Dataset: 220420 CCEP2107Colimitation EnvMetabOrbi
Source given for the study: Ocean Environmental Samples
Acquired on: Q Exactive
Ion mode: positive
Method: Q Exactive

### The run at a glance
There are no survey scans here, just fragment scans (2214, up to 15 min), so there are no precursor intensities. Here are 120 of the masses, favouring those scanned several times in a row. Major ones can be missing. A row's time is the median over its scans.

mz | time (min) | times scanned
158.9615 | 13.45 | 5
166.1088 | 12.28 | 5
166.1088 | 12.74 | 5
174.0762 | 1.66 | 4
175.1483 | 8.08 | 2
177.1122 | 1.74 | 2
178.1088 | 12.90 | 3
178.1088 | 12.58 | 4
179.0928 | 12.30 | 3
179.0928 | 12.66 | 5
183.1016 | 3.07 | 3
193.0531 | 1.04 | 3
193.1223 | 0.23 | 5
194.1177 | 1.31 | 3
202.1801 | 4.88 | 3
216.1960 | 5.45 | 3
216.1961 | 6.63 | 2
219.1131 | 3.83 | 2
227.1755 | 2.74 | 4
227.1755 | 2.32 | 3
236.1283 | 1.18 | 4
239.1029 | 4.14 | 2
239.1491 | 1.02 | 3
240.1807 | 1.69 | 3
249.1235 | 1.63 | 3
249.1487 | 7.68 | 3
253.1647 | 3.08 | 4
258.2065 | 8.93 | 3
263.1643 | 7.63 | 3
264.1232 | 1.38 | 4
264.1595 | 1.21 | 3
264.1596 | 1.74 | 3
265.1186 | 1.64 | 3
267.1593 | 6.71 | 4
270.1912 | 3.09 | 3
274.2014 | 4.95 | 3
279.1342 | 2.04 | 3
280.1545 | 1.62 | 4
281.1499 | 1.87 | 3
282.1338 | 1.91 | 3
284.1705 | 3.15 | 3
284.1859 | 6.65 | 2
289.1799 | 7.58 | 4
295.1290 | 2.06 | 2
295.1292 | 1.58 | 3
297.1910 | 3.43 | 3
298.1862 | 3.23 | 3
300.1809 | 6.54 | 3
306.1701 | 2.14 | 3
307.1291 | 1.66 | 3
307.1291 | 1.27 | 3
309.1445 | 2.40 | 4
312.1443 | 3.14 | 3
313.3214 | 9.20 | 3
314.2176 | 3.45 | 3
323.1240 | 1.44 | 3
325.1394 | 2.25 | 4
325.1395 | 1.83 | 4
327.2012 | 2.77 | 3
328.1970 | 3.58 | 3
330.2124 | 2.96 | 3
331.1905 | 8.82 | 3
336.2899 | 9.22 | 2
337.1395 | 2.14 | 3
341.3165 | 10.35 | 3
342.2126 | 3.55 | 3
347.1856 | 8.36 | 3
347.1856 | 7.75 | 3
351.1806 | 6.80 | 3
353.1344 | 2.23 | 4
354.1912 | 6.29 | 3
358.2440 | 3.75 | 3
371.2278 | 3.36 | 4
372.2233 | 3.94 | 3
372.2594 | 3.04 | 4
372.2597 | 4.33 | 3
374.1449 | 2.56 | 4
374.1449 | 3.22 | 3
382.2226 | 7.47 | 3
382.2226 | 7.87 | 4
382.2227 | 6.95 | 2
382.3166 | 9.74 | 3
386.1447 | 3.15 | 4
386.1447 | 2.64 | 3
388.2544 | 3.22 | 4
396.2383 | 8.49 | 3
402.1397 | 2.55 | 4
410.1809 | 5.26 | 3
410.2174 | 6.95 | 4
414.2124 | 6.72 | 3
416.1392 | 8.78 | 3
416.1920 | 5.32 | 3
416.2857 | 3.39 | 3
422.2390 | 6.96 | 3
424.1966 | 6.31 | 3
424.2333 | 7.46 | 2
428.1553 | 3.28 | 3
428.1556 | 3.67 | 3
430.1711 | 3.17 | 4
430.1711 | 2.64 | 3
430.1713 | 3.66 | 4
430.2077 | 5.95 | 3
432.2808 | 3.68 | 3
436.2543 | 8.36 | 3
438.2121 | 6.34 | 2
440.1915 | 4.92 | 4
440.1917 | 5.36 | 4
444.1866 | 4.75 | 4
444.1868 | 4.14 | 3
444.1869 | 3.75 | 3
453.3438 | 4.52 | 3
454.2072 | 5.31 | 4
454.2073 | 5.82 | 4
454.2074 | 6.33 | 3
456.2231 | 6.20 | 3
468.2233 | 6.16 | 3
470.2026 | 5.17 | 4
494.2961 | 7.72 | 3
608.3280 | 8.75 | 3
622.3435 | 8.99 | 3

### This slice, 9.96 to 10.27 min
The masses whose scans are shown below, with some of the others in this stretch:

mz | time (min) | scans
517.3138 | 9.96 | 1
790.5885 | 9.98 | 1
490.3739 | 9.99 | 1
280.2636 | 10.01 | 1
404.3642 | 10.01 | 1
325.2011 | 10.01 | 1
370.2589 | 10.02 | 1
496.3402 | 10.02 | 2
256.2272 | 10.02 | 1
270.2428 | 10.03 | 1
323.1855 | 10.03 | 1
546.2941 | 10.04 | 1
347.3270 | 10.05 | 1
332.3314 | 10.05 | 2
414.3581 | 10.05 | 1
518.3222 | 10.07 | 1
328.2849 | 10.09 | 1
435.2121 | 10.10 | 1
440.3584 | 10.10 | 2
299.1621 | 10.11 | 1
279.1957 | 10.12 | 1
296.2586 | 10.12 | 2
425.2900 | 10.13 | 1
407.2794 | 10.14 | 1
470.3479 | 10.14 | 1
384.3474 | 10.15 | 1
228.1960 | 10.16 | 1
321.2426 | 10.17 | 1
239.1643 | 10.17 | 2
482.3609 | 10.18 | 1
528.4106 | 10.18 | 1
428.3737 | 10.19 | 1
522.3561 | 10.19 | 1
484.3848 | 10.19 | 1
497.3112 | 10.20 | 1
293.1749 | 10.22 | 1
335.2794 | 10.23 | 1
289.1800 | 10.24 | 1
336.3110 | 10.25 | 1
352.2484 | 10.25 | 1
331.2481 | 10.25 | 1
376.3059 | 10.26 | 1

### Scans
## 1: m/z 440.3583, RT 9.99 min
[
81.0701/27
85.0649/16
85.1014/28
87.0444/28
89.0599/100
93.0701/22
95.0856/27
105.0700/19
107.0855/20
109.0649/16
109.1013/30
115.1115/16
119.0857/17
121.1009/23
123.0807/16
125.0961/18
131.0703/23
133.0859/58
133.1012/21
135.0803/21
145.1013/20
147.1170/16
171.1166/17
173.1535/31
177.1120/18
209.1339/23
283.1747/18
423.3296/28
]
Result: Ion C22H50NO7+, likely [M+NH4]+ of C22H46O7; structure open. Likely class: Organooxygen compounds. This scan alone may not settle the call.
Structure candidates for C22H46O7 [M+NH4]+, most likely first: 0.22 CCCCOCC(C)OCC(C)OCC(C)OCC(C)OCC(C)OCC(C)O; 0.06 CCCCOC(C)COC(C)COC(C)COC(C)COC(C)COC(C)CO; 0.72 none of these
Peaks: m/z 81.0701 C6H9+; m/z 85.0649 C5H9O+; m/z 85.1014 C6H13+; m/z 87.0444 C4H7O2+; m/z 89.0599 C4H9O2+; m/z 93.0701 C7H9+; m/z 95.0856 C7H11+; m/z 105.0700 C8H9+; m/z 107.0855 C8H11+; m/z 109.0649 C7H9O+; m/z 109.1013 C8H13+; m/z 115.1115 C7H15O+; m/z 119.0857 C9H11+; m/z 121.1009 C9H13+; m/z 123.0807 C8H11O+; m/z 125.0961 C8H13O+; m/z 131.0703 C6H11O3+; m/z 133.0859 C6H13O3+; m/z 133.1012 C10H13+; m/z 135.0803 C9H11O+; m/z 145.1013 C11H13+; m/z 147.1170 C11H15+; m/z 171.1166 C13H15+; m/z 173.1535 C10H21O2+; m/z 177.1120 C8H17O4+; m/z 283.1747 C12H27O7+

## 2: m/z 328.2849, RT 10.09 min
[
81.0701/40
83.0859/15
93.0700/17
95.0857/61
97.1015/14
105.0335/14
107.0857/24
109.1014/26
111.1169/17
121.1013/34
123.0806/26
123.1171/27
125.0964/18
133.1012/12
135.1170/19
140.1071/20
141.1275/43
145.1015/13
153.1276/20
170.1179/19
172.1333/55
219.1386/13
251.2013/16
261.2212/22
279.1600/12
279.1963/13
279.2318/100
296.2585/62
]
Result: Composition C19H38NO3+; not identified further.
Peaks: m/z 81.0701 C6H9+; m/z 83.0859 C6H11+; m/z 93.0700 C7H9+; m/z 95.0857 C7H11+; m/z 97.1015 C7H13+; m/z 105.0335 C7H5O+; m/z 107.0857 C8H11+; m/z 109.1014 C8H13+; m/z 111.1169 C8H15+; m/z 121.1013 C9H13+; m/z 123.0806 C8H11O+; m/z 123.1171 C9H15+; m/z 125.0964 C8H13O+; m/z 133.1012 C10H13+; m/z 135.1170 C10H15+; m/z 140.1071 C8H14NO+; m/z 141.1275 C9H17O+; m/z 145.1015 C11H13+; m/z 153.1276 C10H17O+; m/z 170.1179 C9H16NO2+; m/z 172.1333 C9H18NO2+; m/z 251.2013 C16H27O2+; m/z 261.2212 C18H29O+; m/z 279.2318 C18H31O2+; m/z 296.2585 C18H34NO2+ (CH4O lost)

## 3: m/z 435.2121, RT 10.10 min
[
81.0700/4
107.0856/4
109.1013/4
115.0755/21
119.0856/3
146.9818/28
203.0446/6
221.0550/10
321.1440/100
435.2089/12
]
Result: Ion C18H37NaO8P+, likely [M+Na]+ of C18H37O8P; structure open. Likely class: Organic phosphoric acids and derivatives.
Structure candidates for C18H37O8P [M+Na]+, most likely first: 0.11 bis(2-butoxyethyl) 2-(4-oxobutoxy)ethyl phosphate, CCCCOCCOP(=O)(OCCOCCCC)OCCOCCCC=O; 0.08 CCCCOCCOP(=O)(OCCOCCCC)OCCOC(=O)CCC (in silico); 0.03 CCCCOCCOP(=O)(OCCOCCCC)OCCOC(=O)C(C)C (in silico); 0.78 none of these
Peaks: m/z 109.1013 C8H13+; m/z 115.0755 C6H11O2+; m/z 146.9818 C2H5NaO4P+; m/z 203.0446 C6H13NaO4P+; m/z 221.0550 C6H15NaO5P+; m/z 321.1440 C12H27NaO6P+; m/z 435.2089 C18H37NaO8P+ precursor

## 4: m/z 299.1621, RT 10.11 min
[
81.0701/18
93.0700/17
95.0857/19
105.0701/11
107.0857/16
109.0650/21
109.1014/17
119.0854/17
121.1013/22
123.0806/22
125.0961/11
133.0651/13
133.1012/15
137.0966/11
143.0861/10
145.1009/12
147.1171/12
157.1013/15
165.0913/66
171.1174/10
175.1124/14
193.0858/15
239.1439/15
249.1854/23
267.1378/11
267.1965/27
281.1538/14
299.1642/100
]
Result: Low-mass fragments fit 171.1174 C13H15+, 165.0913 C10H13O2+, 157.1013 C12H13+, 147.1171 C11H15+, 145.1009 C11H13+, 143.0861 C11H11+, 137.0966 C9H13O+, 133.1012 C10H13+, 125.0961 C8H13O+, 123.0806 C8H11O+, 121.1013 C9H13+, 119.0854 C9H11+, 109.1014 C8H13+, 109.0650 C7H9O+, 107.0857 C8H11+, 105.0701 C8H9+, 95.0857 C7H11+, 93.0700 C7H9+, 81.0701 C6H9+. Formula: undetermined. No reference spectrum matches.

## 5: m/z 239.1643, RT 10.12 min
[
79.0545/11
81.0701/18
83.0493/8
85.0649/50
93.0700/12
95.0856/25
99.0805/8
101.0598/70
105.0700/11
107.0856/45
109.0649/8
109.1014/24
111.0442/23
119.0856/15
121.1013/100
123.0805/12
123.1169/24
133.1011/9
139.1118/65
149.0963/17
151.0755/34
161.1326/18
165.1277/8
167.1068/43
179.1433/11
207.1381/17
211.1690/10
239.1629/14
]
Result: Composition C14H23O3+; not identified further.
Peaks: m/z 79.0545 C6H7+; m/z 81.0701 C6H9+; m/z 83.0493 C5H7O+; m/z 85.0649 C5H9O+; m/z 93.0700 C7H9+; m/z 95.0856 C7H11+; m/z 99.0805 C6H11O+; m/z 101.0598 C5H9O2+; m/z 105.0700 C8H9+; m/z 107.0856 C8H11+; m/z 109.0649 C7H9O+; m/z 109.1014 C8H13+; m/z 111.0442 C6H7O2+; m/z 119.0856 C9H11+; m/z 121.1013 C9H13+; m/z 123.0805 C8H11O+; m/z 123.1169 C9H15+; m/z 133.1011 C10H13+; m/z 139.1118 C9H15O+; m/z 149.0963 C10H13O+ (C4H10O2 lost); m/z 151.0755 C9H11O2+ (C5H12O lost); m/z 161.1326 C12H17+ (C2H6O3 lost); m/z 165.1277 C11H17O+ (C3H6O2 lost); m/z 167.1068 C10H15O2+ (C4H8O lost); m/z 179.1433 C12H19O+ (C2H4O2 lost); m/z 207.1381 C13H19O2+ (CH4O lost); m/z 211.1690 C13H23O2+ (CO lost); m/z 239.1629 C14H23O3+ precursor

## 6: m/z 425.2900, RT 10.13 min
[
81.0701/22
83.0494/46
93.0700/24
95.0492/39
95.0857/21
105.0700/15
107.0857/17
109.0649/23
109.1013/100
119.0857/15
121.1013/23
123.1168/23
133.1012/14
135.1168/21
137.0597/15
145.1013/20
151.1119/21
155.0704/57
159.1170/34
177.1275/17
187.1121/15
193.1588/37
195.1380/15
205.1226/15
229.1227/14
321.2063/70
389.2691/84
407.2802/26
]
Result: Composition C24H41O6+; not identified further.
Peaks: m/z 81.0701 C6H9+; m/z 83.0494 C5H7O+; m/z 93.0700 C7H9+; m/z 95.0492 C6H7O+; m/z 95.0857 C7H11+; m/z 105.0700 C8H9+; m/z 107.0857 C8H11+; m/z 109.0649 C7H9O+; m/z 109.1013 C8H13+; m/z 119.0857 C9H11+; m/z 121.1013 C9H13+; m/z 123.1168 C9H15+; m/z 133.1012 C10H13+; m/z 135.1168 C10H15+; m/z 137.0597 C8H9O2+; m/z 145.1013 C11H13+; m/z 151.1119 C10H15O+; m/z 155.0704 C8H11O3+; m/z 159.1170 C12H15+; m/z 177.1275 C12H17O+; m/z 187.1121 C13H15O+; m/z 193.1588 C13H21O+; m/z 195.1380 C12H19O2+; m/z 205.1226 C13H17O2+; m/z 229.1227 C15H17O2+; m/z 321.2063 C19H29O4+; m/z 389.2691 C24H37O4+ (2 H2O lost); m/z 407.2802 C24H39O5+ (H2O lost)

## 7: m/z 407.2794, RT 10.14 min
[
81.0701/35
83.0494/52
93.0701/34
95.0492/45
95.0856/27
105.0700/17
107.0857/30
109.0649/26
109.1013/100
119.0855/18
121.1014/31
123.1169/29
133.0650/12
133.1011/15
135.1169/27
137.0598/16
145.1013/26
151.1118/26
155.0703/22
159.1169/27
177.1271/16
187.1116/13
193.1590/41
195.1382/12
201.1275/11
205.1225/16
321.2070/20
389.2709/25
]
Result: Composition C24H39O5+; not identified further.
Peaks: m/z 81.0701 C6H9+; m/z 83.0494 C5H7O+; m/z 93.0701 C7H9+; m/z 95.0492 C6H7O+; m/z 95.0856 C7H11+; m/z 105.0700 C8H9+; m/z 107.0857 C8H11+; m/z 109.0649 C7H9O+; m/z 109.1013 C8H13+; m/z 119.0855 C9H11+; m/z 121.1014 C9H13+; m/z 123.1169 C9H15+; m/z 133.0650 C9H9O+; m/z 133.1011 C10H13+; m/z 135.1169 C10H15+; m/z 137.0598 C8H9O2+; m/z 145.1013 C11H13+; m/z 151.1118 C10H15O+; m/z 155.0703 C8H11O3+; m/z 159.1169 C12H15+; m/z 177.1271 C12H17O+; m/z 187.1116 C13H15O+; m/z 193.1590 C13H21O+; m/z 195.1382 C12H19O2+; m/z 201.1275 C14H17O+; m/z 205.1225 C13H17O2+; m/z 321.2070 C19H29O4+ (C5H10O lost)

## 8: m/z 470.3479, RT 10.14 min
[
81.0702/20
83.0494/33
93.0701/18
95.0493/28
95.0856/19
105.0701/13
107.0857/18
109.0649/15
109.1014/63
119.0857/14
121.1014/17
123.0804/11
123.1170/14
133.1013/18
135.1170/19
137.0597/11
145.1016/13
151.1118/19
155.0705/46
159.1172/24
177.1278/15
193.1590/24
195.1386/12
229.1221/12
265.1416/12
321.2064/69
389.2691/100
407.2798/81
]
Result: Tentative composition C26H48NO6+.
Peaks: m/z 81.0702 C6H9+; m/z 83.0494 C5H7O+; m/z 93.0701 C7H9+; m/z 95.0493 C6H7O+; m/z 95.0856 C7H11+; m/z 105.0701 C8H9+; m/z 107.0857 C8H11+; m/z 109.0649 C7H9O+; m/z 109.1014 C8H13+; m/z 119.0857 C9H11+; m/z 121.1014 C9H13+; m/z 123.0804 C8H11O+; m/z 123.1170 C9H15+; m/z 133.1013 C10H13+; m/z 135.1170 C10H15+; m/z 137.0597 C8H9O2+; m/z 145.1016 C11H13+; m/z 151.1118 C10H15O+; m/z 155.0705 C8H11O3+; m/z 159.1172 C12H15+; m/z 177.1278 C12H17O+; m/z 193.1590 C13H21O+; m/z 195.1386 C12H19O2+; m/z 229.1221 C15H17O2+; m/z 389.2691 C24H37O4+; m/z 407.2798 C24H39O5+

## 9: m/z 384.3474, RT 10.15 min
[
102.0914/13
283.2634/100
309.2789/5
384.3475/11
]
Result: Tentative composition C23H46NO3+.
Structure candidates for C23H45NO3 [M+H]+, most likely first: 0.10 2-[2-hydroxyethyl(methyl)amino]ethyl (Z)-octadec-9-enoate, CCCCCCCCC=CCCCCCCCC(=O)OCCN(C)CCO; 0.03 Serinolamide A, CCCCCCCCCCCCCC=CCCC(=O)N(C)C(CO)COC; 0.87 none of these
Peaks: m/z 102.0914 C5H12NO+; m/z 283.2634 C18H35O2+; m/z 309.2789 C20H37O2+ (C3H9NO lost); m/z 384.3475 C23H46NO3+ precursor

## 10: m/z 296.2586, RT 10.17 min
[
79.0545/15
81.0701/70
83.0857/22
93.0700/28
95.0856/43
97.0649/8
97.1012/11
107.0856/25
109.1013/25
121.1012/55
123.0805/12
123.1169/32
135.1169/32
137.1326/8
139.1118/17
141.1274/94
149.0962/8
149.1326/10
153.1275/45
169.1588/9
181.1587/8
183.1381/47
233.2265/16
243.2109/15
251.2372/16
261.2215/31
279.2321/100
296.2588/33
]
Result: Composition C18H34NO2+; not identified further.
Peaks: m/z 79.0545 C6H7+; m/z 81.0701 C6H9+; m/z 83.0857 C6H11+; m/z 93.0700 C7H9+; m/z 95.0856 C7H11+; m/z 97.0649 C6H9O+; m/z 97.1012 C7H13+; m/z 107.0856 C8H11+; m/z 109.1013 C8H13+; m/z 121.1012 C9H13+; m/z 123.0805 C8H11O+; m/z 123.1169 C9H15+; m/z 135.1169 C10H15+; m/z 137.1326 C10H17+; m/z 139.1118 C9H15O+; m/z 141.1274 C9H17O+; m/z 149.0962 C10H13O+; m/z 149.1326 C11H17+; m/z 153.1275 C10H17O+; m/z 169.1588 C11H21O+; m/z 181.1587 C12H21O+; m/z 183.1381 C11H19O2+; m/z 233.2265 C17H29+ (CH5NO2 lost); m/z 243.2109 C18H27+ (2 H2O + NH3 lost); m/z 251.2372 C17H31O+ (CH3NO lost); m/z 261.2215 C18H29O+ (H2O + NH3 lost); m/z 279.2321 C18H31O2+ (NH3 lost); m/z 296.2588 C18H34NO2+ precursor

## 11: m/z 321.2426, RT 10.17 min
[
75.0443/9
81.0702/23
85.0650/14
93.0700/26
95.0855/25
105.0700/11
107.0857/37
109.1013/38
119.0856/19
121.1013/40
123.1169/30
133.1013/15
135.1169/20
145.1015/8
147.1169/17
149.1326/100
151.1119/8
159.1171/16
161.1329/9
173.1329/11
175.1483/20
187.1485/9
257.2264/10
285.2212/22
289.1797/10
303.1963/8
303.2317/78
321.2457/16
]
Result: Ion C20H33O3+, likely [M+H]+ of C20H32O3; structure open. Likely class: Prenol lipids.
Peaks: m/z 75.0443 C3H7O2+; m/z 81.0702 C6H9+; m/z 85.0650 C5H9O+; m/z 93.0700 C7H9+; m/z 95.0855 C7H11+; m/z 105.0700 C8H9+; m/z 107.0857 C8H11+; m/z 109.1013 C8H13+; m/z 119.0856 C9H11+; m/z 121.1013 C9H13+; m/z 123.1169 C9H15+; m/z 133.1013 C10H13+; m/z 135.1169 C10H15+; m/z 145.1015 C11H13+; m/z 147.1169 C11H15+; m/z 149.1326 C11H17+; m/z 151.1119 C10H15O+; m/z 159.1171 C12H15+; m/z 161.1329 C12H17+; m/z 173.1329 C13H17+; m/z 175.1483 C13H19+; m/z 187.1485 C14H19+; m/z 257.2264 C19H29+ (CH2O2 + H2O lost); m/z 285.2212 C20H29O+ (2 H2O lost); m/z 303.2317 C20H31O2+ (H2O lost); m/z 321.2457 C20H33O3+ precursor

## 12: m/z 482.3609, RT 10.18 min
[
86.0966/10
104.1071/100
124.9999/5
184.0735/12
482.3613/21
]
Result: Likely the lipid LPC O-16:0 (C24H52NO6P, [M+H]+).
Peaks: m/z 86.0966 C5H12N+; m/z 104.1071 C5H14NO+; m/z 124.9999 C2H6O4P+; m/z 184.0735 C5H15NO4P+; m/z 482.3613 C24H53NO6P+ precursor

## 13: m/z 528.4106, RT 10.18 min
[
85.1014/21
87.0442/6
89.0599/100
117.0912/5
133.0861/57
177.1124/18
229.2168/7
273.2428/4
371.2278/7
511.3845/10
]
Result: Tentatively CCCCCCCCCCOCCOCCOCCOCCOCCOCCOCCOCCO or a related isomer (C26H54O9, [M+NH4]+). Likely class: Organooxygen compounds.
Peaks: m/z 85.1014 C6H13+; m/z 87.0442 C4H7O2+; m/z 89.0599 C4H9O2+; m/z 117.0912 C6H13O2+; m/z 133.0861 C6H13O3+; m/z 177.1124 C8H17O4+; m/z 229.2168 C14H29O2+; m/z 273.2428 C16H33O3+; m/z 371.2278 C16H35O9+; m/z 511.3845 C26H55O9+ (NH3 lost)

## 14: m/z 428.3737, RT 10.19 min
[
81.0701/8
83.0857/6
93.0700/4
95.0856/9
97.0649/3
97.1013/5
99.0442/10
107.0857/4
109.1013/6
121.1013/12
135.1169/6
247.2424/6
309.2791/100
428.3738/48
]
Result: Ion C25H50NO4+, likely [M]+ of C25H50NO4; structure open.
Peaks: m/z 81.0701 C6H9+; m/z 83.0857 C6H11+; m/z 93.0700 C7H9+; m/z 95.0856 C7H11+; m/z 97.1013 C7H13+; m/z 99.0442 C5H7O2+; m/z 107.0857 C8H11+; m/z 109.1013 C8H13+; m/z 121.1013 C9H13+; m/z 135.1169 C10H15+; m/z 309.2791 C20H37O2+; m/z 428.3738 C25H50NO4+ precursor

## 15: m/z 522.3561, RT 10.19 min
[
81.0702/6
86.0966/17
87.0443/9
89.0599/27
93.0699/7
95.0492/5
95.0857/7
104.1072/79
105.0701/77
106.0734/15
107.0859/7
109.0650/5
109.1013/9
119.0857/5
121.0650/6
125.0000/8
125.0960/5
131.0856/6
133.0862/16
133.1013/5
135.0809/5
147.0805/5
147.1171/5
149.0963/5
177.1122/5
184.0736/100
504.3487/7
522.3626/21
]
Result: lysophosphatidylcholine; LPC 18:1; C26H52NO7P; [M+H]+.
Peaks: m/z 81.0702 C6H9+; m/z 86.0966 C5H12N+; m/z 87.0443 C4H7O2+; m/z 93.0699 C7H9+; m/z 95.0492 C6H7O+; m/z 95.0857 C7H11+; m/z 104.1072 C5H14NO+; m/z 105.0701 C8H9+; m/z 107.0859 C8H11+; m/z 109.0650 C7H9O+; m/z 109.1013 C8H13+; m/z 119.0857 C9H11+; m/z 121.0650 C8H9O+; m/z 125.0000 C2H6O4P+; m/z 125.0960 C8H13O+; m/z 131.0856 C10H11+; m/z 133.1013 C10H13+; m/z 135.0809 C9H11O+; m/z 147.0805 C10H11O+; m/z 147.1171 C11H15+; m/z 149.0963 C10H13O+; m/z 184.0736 C5H15NO4P+

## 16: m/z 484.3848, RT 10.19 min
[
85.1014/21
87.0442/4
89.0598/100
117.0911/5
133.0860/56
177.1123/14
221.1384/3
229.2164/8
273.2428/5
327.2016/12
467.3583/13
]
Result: Tentatively CCCCCCCCCCOCCOCCOCCOCCOCCOCCOCCO or a related isomer (C24H50O8, [M+NH4]+). Likely class: Organooxygen compounds.
Peaks: m/z 85.1014 C6H13+; m/z 89.0598 C4H9O2+; m/z 117.0911 C6H13O2+; m/z 133.0860 C6H13O3+; m/z 177.1123 C8H17O4+; m/z 229.2164 C14H29O2+; m/z 327.2016 C14H31O8+; m/z 467.3583 C24H51O8+ (NH3 lost)

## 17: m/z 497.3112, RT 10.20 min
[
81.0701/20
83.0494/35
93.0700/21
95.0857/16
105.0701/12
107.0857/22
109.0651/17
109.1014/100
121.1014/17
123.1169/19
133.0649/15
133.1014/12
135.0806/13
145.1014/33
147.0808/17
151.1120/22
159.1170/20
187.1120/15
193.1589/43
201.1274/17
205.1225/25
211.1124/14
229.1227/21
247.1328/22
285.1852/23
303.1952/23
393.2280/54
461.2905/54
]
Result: Composition C27H45O8+; not identified further.
Peaks: m/z 81.0701 C6H9+; m/z 83.0494 C5H7O+; m/z 93.0700 C7H9+; m/z 95.0857 C7H11+; m/z 105.0701 C8H9+; m/z 107.0857 C8H11+; m/z 109.0651 C7H9O+; m/z 109.1014 C8H13+; m/z 121.1014 C9H13+; m/z 123.1169 C9H15+; m/z 133.0649 C9H9O+; m/z 133.1014 C10H13+; m/z 135.0806 C9H11O+; m/z 145.1014 C11H13+; m/z 147.0808 C10H11O+; m/z 151.1120 C10H15O+; m/z 159.1170 C12H15+; m/z 187.1120 C13H15O+; m/z 193.1589 C13H21O+; m/z 201.1274 C14H17O+; m/z 205.1225 C13H17O2+; m/z 211.1124 C15H15O+; m/z 229.1227 C15H17O2+; m/z 247.1328 C15H19O3+; m/z 303.1952 C19H27O3+; m/z 393.2280 C22H33O6+; m/z 461.2905 C27H41O6+ (2 H2O lost)

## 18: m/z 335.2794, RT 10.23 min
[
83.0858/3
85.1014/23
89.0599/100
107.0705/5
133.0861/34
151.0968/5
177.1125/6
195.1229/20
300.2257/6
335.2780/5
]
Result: Composition C18H39O5+; not identified further. Likely class: Organooxygen compounds.
Peaks: m/z 85.1014 C6H13+; m/z 107.0705 C4H11O3+; m/z 151.0968 C6H15O4+; m/z 195.1229 C8H19O5+; m/z 335.2780 C18H39O5+ precursor

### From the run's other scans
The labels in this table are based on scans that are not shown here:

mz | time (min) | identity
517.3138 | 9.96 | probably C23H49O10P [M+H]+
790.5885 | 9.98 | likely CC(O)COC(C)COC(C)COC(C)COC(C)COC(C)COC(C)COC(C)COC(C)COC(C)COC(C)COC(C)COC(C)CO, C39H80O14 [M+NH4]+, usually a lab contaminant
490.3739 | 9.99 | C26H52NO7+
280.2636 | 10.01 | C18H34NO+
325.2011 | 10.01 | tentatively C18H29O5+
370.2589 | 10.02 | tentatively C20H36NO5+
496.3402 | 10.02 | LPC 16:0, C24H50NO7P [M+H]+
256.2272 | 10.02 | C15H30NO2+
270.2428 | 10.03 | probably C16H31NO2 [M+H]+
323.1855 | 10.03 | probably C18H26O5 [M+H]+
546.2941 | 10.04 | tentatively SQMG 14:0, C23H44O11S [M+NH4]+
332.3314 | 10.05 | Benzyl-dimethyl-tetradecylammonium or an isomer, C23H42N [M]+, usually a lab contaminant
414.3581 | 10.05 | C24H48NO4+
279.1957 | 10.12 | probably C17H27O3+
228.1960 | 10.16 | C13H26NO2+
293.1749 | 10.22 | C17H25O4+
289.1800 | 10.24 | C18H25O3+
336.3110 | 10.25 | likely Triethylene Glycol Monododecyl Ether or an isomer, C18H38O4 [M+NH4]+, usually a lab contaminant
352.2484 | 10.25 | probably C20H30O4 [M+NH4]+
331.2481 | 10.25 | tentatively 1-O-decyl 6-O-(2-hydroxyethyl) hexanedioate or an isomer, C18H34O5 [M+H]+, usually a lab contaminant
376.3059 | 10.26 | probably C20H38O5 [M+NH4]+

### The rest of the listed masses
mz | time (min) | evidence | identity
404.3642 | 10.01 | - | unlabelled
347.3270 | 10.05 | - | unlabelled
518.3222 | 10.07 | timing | probably [M+Na]+ of the molecule that gives 496.3402 (LPC 16:0)
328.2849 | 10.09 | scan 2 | C19H38NO3+
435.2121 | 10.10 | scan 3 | probably C18H37O8P [M+Na]+
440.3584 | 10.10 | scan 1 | probably C22H46O7 [M+NH4]+
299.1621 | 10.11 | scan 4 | unlabelled
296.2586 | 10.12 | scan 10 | C18H34NO2+
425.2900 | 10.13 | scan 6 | C24H41O6+
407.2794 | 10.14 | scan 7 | C24H39O5+
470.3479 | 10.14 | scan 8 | tentatively C26H48NO6+
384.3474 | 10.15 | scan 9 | tentatively C23H46NO3+
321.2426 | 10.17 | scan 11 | probably C20H32O3 [M+H]+
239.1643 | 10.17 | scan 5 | C14H23O3+
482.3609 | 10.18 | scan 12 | likely LPC O-16:0, C24H52NO6P [M+H]+
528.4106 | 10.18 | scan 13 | tentatively CCCCCCCCCCOCCOCCOCCOCCOCCOCCOCCOCCO or an isomer, C26H54O9 [M+NH4]+, usually a lab contaminant
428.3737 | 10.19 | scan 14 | probably C25H50NO4 [M]+
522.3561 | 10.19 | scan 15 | LPC 18:1, C26H52NO7P [M+H]+
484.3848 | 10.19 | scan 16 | tentatively CCCCCCCCCCOCCOCCOCCOCCOCCOCCOCCO or an isomer, C24H50O8 [M+NH4]+, usually a lab contaminant
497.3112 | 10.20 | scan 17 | C27H45O8+
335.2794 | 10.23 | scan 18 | C18H39O5+

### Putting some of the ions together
- At 10.02 min, 2 masses probably come from one molecule, LPC 16:0 (C24H50NO7P): 496.3402 [M+H]+ and 518.3222 [M+Na]+.